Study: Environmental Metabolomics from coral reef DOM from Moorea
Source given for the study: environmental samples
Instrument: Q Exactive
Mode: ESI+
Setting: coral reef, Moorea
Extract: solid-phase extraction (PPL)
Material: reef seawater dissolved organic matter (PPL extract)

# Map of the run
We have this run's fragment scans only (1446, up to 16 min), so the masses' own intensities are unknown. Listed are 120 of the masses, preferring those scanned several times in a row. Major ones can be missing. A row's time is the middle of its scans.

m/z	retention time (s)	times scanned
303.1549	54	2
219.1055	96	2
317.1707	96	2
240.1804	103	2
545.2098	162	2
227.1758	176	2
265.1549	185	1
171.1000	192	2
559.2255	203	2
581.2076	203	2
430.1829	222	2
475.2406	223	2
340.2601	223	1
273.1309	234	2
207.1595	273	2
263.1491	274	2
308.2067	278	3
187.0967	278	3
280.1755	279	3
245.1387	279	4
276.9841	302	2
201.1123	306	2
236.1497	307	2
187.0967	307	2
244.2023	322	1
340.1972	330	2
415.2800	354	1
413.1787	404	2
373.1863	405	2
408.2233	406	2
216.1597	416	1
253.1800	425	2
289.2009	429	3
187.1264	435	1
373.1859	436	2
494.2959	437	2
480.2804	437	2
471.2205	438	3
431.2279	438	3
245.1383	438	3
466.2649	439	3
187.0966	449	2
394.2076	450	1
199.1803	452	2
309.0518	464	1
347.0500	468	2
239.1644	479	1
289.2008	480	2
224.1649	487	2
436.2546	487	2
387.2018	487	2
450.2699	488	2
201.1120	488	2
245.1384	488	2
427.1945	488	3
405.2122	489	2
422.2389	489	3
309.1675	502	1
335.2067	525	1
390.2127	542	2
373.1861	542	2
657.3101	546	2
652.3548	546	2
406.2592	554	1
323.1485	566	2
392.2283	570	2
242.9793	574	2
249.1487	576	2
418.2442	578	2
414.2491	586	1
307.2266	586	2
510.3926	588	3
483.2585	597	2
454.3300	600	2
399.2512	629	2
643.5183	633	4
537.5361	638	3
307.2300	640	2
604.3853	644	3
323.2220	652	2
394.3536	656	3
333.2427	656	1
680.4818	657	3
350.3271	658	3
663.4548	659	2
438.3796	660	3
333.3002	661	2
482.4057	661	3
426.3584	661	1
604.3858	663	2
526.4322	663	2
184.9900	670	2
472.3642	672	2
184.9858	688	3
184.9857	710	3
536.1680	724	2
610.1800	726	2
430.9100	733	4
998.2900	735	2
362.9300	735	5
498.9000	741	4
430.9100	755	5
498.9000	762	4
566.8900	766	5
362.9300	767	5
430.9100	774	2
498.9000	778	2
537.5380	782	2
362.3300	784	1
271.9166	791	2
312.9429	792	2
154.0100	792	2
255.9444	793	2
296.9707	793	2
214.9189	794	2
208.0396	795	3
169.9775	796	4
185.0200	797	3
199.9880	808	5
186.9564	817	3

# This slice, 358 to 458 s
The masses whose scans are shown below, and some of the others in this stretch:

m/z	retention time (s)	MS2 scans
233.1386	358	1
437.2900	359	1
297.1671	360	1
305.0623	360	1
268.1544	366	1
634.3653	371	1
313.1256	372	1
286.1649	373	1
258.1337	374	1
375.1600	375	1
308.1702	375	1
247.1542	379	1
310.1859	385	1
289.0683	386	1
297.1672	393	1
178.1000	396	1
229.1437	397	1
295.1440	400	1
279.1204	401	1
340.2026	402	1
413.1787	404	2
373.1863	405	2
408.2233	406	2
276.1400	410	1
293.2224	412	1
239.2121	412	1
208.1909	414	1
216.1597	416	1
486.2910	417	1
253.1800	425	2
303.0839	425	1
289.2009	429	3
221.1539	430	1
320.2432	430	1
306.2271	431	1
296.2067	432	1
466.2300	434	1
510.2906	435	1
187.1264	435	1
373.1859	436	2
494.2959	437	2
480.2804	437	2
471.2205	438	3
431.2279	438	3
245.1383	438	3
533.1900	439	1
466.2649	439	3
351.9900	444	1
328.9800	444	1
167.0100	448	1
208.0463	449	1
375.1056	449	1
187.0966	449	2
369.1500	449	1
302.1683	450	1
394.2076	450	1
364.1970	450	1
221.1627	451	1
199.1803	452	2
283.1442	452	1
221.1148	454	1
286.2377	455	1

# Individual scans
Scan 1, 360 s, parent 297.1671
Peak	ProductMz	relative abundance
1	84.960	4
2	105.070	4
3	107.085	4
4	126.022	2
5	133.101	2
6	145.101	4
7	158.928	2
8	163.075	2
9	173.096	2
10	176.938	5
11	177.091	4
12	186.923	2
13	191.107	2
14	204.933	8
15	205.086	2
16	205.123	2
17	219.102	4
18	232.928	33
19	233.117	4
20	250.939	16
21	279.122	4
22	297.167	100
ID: Tentative composition C14H26NaO5+. This ion alone may not settle the call.

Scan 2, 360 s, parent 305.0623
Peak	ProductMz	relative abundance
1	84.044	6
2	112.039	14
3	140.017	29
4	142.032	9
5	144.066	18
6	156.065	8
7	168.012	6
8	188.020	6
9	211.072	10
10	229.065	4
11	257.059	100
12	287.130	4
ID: Ion formula C11H17N2O4S2+; adduct and structure open.

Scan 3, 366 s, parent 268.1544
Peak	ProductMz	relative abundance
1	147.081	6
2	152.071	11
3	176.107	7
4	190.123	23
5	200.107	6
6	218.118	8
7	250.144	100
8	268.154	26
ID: Fragments: 250.144 C14H20NO3+, 218.118 C13H16NO2+, 190.123 C12H16NO+, 152.071 C8H10NO2+. Ion formula C14H22NO4+; adduct and structure open.

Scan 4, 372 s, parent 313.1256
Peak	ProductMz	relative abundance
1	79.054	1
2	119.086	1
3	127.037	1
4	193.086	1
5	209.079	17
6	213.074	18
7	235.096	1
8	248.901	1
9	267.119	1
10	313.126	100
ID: Assigned product ions: 213.074 C8H14NaO5+, 209.079 C9H14NaO4+, 193.086 C11H13O3+. Tentatively COC(=O)CC(C)OC(=O)CC(C)OC(=O)CC(C)O (C13H22O7, [M+Na]+).
Ranked candidates for C13H22O7 [M+Na]+: COC(=O)CC(C)OC(=O)CC(C)OC(=O)CC(C)O (0.58); none of these (0.42)

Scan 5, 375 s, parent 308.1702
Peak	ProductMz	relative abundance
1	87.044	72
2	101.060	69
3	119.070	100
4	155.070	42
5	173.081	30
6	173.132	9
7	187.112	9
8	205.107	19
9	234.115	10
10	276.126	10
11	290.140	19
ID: Appears at about the same time as scan 4, and together they fit one molecule, C13H22O7, as [M+Na]+ there and [M+NH4]+ here. That would make the ion C13H26NO7+.
Ranked candidates for C13H22O7 [M+NH4]+: COC(=O)CC(C)OC(=O)CC(C)OC(=O)CC(C)O (0.51); none of these (0.49)

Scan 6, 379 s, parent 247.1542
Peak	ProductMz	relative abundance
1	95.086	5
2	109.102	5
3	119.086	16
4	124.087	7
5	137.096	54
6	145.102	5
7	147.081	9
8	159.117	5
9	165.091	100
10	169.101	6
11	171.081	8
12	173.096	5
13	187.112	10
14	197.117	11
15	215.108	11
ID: Fragments: 165.091 C10H13O2+, 137.096 C9H13O+. C12H23O5+; most likely C12H22O5 as [M+H]+. No structure assigned.

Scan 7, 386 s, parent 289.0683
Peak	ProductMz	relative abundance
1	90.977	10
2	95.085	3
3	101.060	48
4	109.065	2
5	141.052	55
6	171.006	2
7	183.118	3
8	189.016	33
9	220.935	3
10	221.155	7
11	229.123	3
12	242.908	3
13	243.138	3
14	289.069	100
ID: Fragment formulas: 189.016 C8H6NaO4+, 141.052 C5H10NaO3+, 109.065 C7H9O+, 101.060 C5H9O2+, 95.085 C7H11+. C13H14NaO6+; most likely C13H14O6 as [M+Na]+. No structure assigned.
Ranked candidates for C13H14O6 [M+Na]+: 2-(4-carboxybutoxycarbonyl)benzoic acid, O=C(O)CCCCOC(=O)c1ccccc1C(=O)O (0.20); 2-(1-acetyloxypropan-2-yloxycarbonyl)benzoic acid, CC(=O)OCC(C)OC(=O)c1ccccc1C(=O)O (0.06); 2-(3-acetyloxypropoxycarbonyl)benzoic acid, CC(=O)OCCCOC(=O)c1ccccc1C(=O)O (0.06); 2-(2-propanoyloxyethoxycarbonyl)benzoic acid, CCC(=O)OCCOC(=O)c1ccccc1C(=O)O (0.05); none of these (0.63)

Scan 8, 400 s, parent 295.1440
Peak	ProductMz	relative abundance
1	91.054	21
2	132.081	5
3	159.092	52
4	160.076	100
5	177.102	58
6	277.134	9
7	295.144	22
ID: Assigned product ions: 177.102 C10H13N2O+, 160.076 C10H10NO+, 159.092 C10H11N2+, 91.054 C7H7+. C18H19N2O2+; most likely C18H18N2O2 as [M+H]+. No structure assigned.
Ranked candidates for C18H18N2O2 [M+H]+: O=C(Cc1ccccc1)NCCc1c[nH]c2ccc(O)cc12 (in silico) (0.06); N-[2-(2-oxo-1,3-dihydroindol-3-yl)ethyl]-2-phenylacetamide, O=C(Cc1ccccc1)NCCC1C(=O)Nc2ccccc21 (0.04); none of these (0.90)

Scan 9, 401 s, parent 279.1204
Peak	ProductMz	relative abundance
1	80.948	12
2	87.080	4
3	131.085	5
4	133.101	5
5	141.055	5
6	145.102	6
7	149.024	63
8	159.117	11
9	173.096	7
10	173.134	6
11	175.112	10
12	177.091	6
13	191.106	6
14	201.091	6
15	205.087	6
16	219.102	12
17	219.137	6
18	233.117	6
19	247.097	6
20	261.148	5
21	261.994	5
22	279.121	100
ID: C13H20NaO5+; most likely C13H20O5 as [M+Na]+. No structure assigned. This ion alone may not settle the call.

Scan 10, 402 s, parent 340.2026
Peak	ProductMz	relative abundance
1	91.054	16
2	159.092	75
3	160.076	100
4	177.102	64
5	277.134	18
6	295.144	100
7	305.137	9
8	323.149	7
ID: Losses from the precursor: C2H7N to 295.144. Assigned product ions: 295.144 C18H19N2O2+, 277.134 C18H17N2O+, 177.102 C10H13N2O+, 160.076 C10H10NO+, 159.092 C10H11N2+, 91.054 C7H7+. C20H26N3O2+; most likely C20H25N3O2 as [M+H]+. No structure assigned.

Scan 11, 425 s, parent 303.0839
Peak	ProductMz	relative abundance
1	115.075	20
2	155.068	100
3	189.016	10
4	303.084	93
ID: Fragments: 155.068 C6H12NaO3+, 115.075 C6H11O2+. C14H16NaO6+; most likely C14H16O6 as [M+Na]+. No structure assigned.
Ranked candidates for C14H16O6 [M+Na]+: 2-(2-butanoyloxyethoxycarbonyl)benzoic acid, CCCC(=O)OCCOC(=O)c1ccccc1C(=O)O (0.31); 2-[2-(2-methylpropanoyloxy)ethoxycarbonyl]benzoic acid, CC(C)C(=O)OCCOC(=O)c1ccccc1C(=O)O (0.27); 2-(4-ethoxy-4-oxobutoxy)carbonylbenzoic acid, CCOC(=O)CCCOC(=O)c1ccccc1C(=O)O (0.09); CC1(C)OCC(COC(=O)c2ccccc2C(=O)O)O1 (0.07); 2-(1-acetyloxybutan-2-yloxycarbonyl)benzoic acid, CCC(COC(C)=O)OC(=O)c1ccccc1C(=O)O (0.06); none of these (0.20)

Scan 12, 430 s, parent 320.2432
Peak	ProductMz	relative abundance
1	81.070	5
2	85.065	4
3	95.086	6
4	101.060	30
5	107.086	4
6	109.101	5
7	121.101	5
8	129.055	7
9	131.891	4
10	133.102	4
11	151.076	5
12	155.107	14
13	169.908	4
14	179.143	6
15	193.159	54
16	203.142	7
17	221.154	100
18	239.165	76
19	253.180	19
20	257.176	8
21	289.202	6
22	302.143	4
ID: Assigned product ions: 239.165 C14H23O3+, 221.154 C14H21O2+, 193.159 C13H21O+. Tentative composition C16H34NO5+.
Ranked candidates for C16H30O5 [M+NH4]+: Plakortether F, CCC(CC1(C)CC(CC)C(OC)O1)C(O)CC(=O)OC (0.20); none of these (0.80)

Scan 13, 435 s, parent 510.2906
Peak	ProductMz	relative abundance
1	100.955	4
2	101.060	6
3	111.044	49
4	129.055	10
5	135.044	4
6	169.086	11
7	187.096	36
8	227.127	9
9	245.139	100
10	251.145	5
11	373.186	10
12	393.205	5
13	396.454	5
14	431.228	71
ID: Assigned ions: 431.228 C21H35O9+, 245.139 C12H21O5+. C23H44NO11+; most likely C23H40O11 as [M+NH4]+. No structure assigned.

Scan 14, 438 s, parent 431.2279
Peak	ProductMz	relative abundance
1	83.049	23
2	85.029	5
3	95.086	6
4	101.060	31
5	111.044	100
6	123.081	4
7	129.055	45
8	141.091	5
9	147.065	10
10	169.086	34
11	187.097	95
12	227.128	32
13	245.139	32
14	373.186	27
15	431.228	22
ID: Ion formula C21H35O9+; adduct and structure open.

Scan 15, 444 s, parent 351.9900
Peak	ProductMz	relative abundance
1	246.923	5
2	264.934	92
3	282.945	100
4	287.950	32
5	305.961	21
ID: Likely inorganic or metal-containing ion.

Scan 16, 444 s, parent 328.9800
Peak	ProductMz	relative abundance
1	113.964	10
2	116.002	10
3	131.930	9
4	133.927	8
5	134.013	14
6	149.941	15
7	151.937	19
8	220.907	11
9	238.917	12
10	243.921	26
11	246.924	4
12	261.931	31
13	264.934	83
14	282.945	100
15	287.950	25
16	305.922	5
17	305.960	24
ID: Likely inorganic or metal-containing ion.

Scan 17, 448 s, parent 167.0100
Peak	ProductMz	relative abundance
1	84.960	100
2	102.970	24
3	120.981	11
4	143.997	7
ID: Probably not a sample metabolite as such: calcium adduct ion, CaC3H8N2O2Na+.

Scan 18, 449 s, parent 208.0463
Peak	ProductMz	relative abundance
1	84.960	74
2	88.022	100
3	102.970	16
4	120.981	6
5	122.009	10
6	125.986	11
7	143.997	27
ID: Assigned product ions: 122.009 C3H8NS2+, 88.022 C3H6NS+. C7H14NO2S2+; most likely C7H13NO2S2 as [M+H]+. No structure assigned. Some main peaks are unassigned, so the spectrum may be mixed.

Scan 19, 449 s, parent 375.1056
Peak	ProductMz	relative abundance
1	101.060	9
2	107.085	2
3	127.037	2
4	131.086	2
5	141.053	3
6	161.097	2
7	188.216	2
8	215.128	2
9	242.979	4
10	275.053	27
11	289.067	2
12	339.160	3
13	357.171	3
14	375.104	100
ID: Peaks explained: 275.053 C12H12NaO6+, 141.053 C5H10NaO3+, 131.086 C10H11+, 101.060 C5H9O2+. C17H20NaO8+; most likely C17H20O8 as [M+Na]+. No structure assigned.

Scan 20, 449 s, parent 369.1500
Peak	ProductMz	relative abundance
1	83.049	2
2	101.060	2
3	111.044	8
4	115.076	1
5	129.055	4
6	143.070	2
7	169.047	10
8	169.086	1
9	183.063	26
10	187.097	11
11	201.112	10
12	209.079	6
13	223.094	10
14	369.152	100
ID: By mass alone: 143.070 C7H11O3+, 129.055 C6H9O3+, 111.044 C6H7O2+, 101.060 C5H9O2+, 83.049 C5H7O+. No confident formula. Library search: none.

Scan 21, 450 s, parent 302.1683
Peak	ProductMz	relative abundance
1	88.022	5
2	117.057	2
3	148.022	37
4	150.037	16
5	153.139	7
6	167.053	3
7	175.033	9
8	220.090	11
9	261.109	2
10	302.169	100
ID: Ranked ion formulas (unconfirmed): C17H24N3S+, score 0.36. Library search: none.

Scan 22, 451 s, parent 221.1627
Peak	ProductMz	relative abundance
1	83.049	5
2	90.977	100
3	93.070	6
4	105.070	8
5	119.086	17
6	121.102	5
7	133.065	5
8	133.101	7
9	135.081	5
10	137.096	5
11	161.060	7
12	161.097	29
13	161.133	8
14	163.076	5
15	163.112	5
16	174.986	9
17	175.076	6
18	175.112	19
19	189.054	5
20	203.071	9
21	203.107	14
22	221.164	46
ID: Ion formula C11H22N2NaO+; adduct and structure open. This ion alone may not settle the call. Some main peaks are unassigned, so the spectrum may be mixed.

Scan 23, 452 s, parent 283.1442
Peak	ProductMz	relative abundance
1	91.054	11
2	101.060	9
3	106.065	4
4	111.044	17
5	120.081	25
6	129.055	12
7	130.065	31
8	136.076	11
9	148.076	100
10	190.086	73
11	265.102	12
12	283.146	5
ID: Fragments: 190.086 C11H12NO2+, 148.076 C9H10NO+, 130.065 C9H8N+, 120.081 C8H10N+. C17H19N2O2+; most likely C17H18N2O2 as [M+H]+. No structure assigned.
Ranked candidates for C17H18N2O2 [M+H]+: N-phenyl-3-[(2-phenylacetyl)amino]propanamide, O=C(Cc1ccccc1)NCCC(=O)Nc1ccccc1 (0.06); Nc1ccccc1C(=O)CCNC(=O)Cc1ccccc1 (in silico) (0.04); none of these (0.90)

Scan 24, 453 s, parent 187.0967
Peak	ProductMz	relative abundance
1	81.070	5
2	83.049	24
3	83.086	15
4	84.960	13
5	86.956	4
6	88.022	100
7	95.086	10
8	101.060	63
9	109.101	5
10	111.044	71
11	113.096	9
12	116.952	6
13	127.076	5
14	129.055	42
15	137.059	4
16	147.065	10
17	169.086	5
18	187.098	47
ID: Assigned product ions: 129.055 C6H9O3+, 111.044 C6H7O2+, 101.060 C5H9O2+, 83.049 C5H7O+. Ion formula C9H15O4+; adduct and structure open.
Ranked candidates for C9H14O4 [M+H]+: 2-methyl-1,4-dioxecane-5,10-dione, CC1COC(=O)CCCCC(=O)O1 (0.16); 6-oxo-6-prop-2-enoxyhexanoic acid, C=CCOC(=O)CCCCC(=O)O (0.06); 2-ethyl-1,3-dioxonane-4,9-dione, CCC1OC(=O)CCCCC(=O)O1 (0.04); 1,5-dioxacycloundecane-6,11-dione, O=C1CCCCC(=O)OCCCO1 (0.03); none of these (0.71)

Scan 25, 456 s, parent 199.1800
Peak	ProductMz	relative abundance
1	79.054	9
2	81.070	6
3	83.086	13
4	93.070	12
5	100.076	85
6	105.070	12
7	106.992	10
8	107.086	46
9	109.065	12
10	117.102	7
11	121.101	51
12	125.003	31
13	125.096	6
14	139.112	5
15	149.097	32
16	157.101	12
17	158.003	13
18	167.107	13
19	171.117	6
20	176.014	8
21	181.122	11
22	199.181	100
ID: Assigned product ions: 121.101 C9H13+, 107.086 C8H11+, 100.076 C5H10NO+. C11H23N2O+; most likely C11H22N2O as [M+H]+. No structure assigned.

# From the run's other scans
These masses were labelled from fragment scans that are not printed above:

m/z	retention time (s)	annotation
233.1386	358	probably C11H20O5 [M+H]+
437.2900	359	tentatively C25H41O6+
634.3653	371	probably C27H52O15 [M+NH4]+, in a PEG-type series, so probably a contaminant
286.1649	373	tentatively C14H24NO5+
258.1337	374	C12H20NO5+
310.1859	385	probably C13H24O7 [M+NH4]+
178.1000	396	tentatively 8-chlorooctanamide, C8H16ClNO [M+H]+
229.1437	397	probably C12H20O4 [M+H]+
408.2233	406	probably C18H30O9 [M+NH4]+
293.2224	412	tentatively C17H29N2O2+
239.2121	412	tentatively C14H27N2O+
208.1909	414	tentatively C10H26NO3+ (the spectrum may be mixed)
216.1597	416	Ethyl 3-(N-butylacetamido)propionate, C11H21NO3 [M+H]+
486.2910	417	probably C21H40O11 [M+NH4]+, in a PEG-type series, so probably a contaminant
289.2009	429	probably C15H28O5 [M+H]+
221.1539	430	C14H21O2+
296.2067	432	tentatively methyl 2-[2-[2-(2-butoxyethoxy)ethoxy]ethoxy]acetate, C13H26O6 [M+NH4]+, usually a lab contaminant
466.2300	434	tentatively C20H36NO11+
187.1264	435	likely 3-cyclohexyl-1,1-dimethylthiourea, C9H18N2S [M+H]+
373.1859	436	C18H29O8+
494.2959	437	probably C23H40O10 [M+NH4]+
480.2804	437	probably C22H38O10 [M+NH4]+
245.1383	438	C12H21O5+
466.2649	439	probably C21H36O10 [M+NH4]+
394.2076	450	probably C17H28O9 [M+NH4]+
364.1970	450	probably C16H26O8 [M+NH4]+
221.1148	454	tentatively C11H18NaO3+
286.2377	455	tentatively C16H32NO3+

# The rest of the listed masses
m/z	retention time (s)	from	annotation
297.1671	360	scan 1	tentatively C14H26NaO5+
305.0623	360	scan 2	C11H17N2O4S2+
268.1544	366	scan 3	C14H22NO4+
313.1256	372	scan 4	tentatively COC(=O)CC(C)OC(=O)CC(C)OC(=O)CC(C)O, C13H22O7 [M+Na]+
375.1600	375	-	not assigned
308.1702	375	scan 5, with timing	probably [M+NH4]+ of the molecule that gives 313.1256 (tentatively COC(=O)CC(C)OC(=O)CC(C)OC(=O)CC(C)O)
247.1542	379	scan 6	probably C12H22O5 [M+H]+
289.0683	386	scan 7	probably C13H14O6 [M+Na]+
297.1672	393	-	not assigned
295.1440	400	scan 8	probably C18H18N2O2 [M+H]+
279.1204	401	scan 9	probably C13H20O5 [M+Na]+
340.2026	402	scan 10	probably C20H25N3O2 [M+H]+
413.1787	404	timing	probably [M+Na]+ of the molecule that gives 408.2233 (C18H30O9)
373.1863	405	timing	probably [M+H-H2O]+ of the molecule that gives 408.2233 (C18H30O9)
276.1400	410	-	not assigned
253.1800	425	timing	probably [M+H-2H2O]+ of the molecule that gives 289.2009 (C15H28O5)
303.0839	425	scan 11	probably C14H16O6 [M+Na]+
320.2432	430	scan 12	tentatively C16H34NO5+
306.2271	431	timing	probably [M+NH4]+ of the molecule that gives 289.2009 (C15H28O5)
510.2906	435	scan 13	probably C23H40O11 [M+NH4]+
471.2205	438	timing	probably [M+Na]+ of the molecule that gives 466.2649 (C21H36O10)
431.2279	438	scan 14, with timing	probably [M+H-H2O]+ of the molecule that gives 466.2649 (C21H36O10)
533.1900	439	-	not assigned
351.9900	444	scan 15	probably an inorganic or metal-containing ion
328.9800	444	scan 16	probably an inorganic or metal-containing ion
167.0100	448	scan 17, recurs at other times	probably a calcium adduct ion (perhaps background, or a peak's tail)
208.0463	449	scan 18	probably C7H13NO2S2 [M+H]+ (the spectrum may be mixed)
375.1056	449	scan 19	probably C17H20O8 [M+Na]+
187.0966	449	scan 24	C9H15O4+
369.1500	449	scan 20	not assigned
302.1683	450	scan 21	not assigned
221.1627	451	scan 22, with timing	probably [M+Na]+ of the molecule that gives 199.1803 (C11H22N2O)
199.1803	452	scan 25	probably C11H22N2O [M+H]+
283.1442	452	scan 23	probably C17H18N2O2 [M+H]+

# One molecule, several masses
- At 372 s, 2 masses probably come from one molecule, tentatively COC(=O)CC(C)OC(=O)CC(C)OC(=O)CC(C)O (C13H22O7): 313.1256 [M+Na]+ and 308.1702 [M+NH4]+.
- At 406 s, 3 masses probably come from one molecule, C18H30O9: 408.2233 [M+NH4]+, 413.1787 [M+Na]+ and 373.1863 [M+H-H2O]+.
- At 429 s, 3 masses probably come from one molecule, C15H28O5: 289.2009 [M+H]+, 306.2271 [M+NH4]+ and 253.1800 [M+H-2H2O]+.
- At 439 s, 3 masses probably come from one molecule, C21H36O10: 466.2649 [M+NH4]+, 471.2205 [M+Na]+ and 431.2279 [M+H-H2O]+.
- At 452 s, 2 masses probably come from one molecule, C11H22N2O: 199.1803 [M+H]+ and 221.1627 [M+Na]+.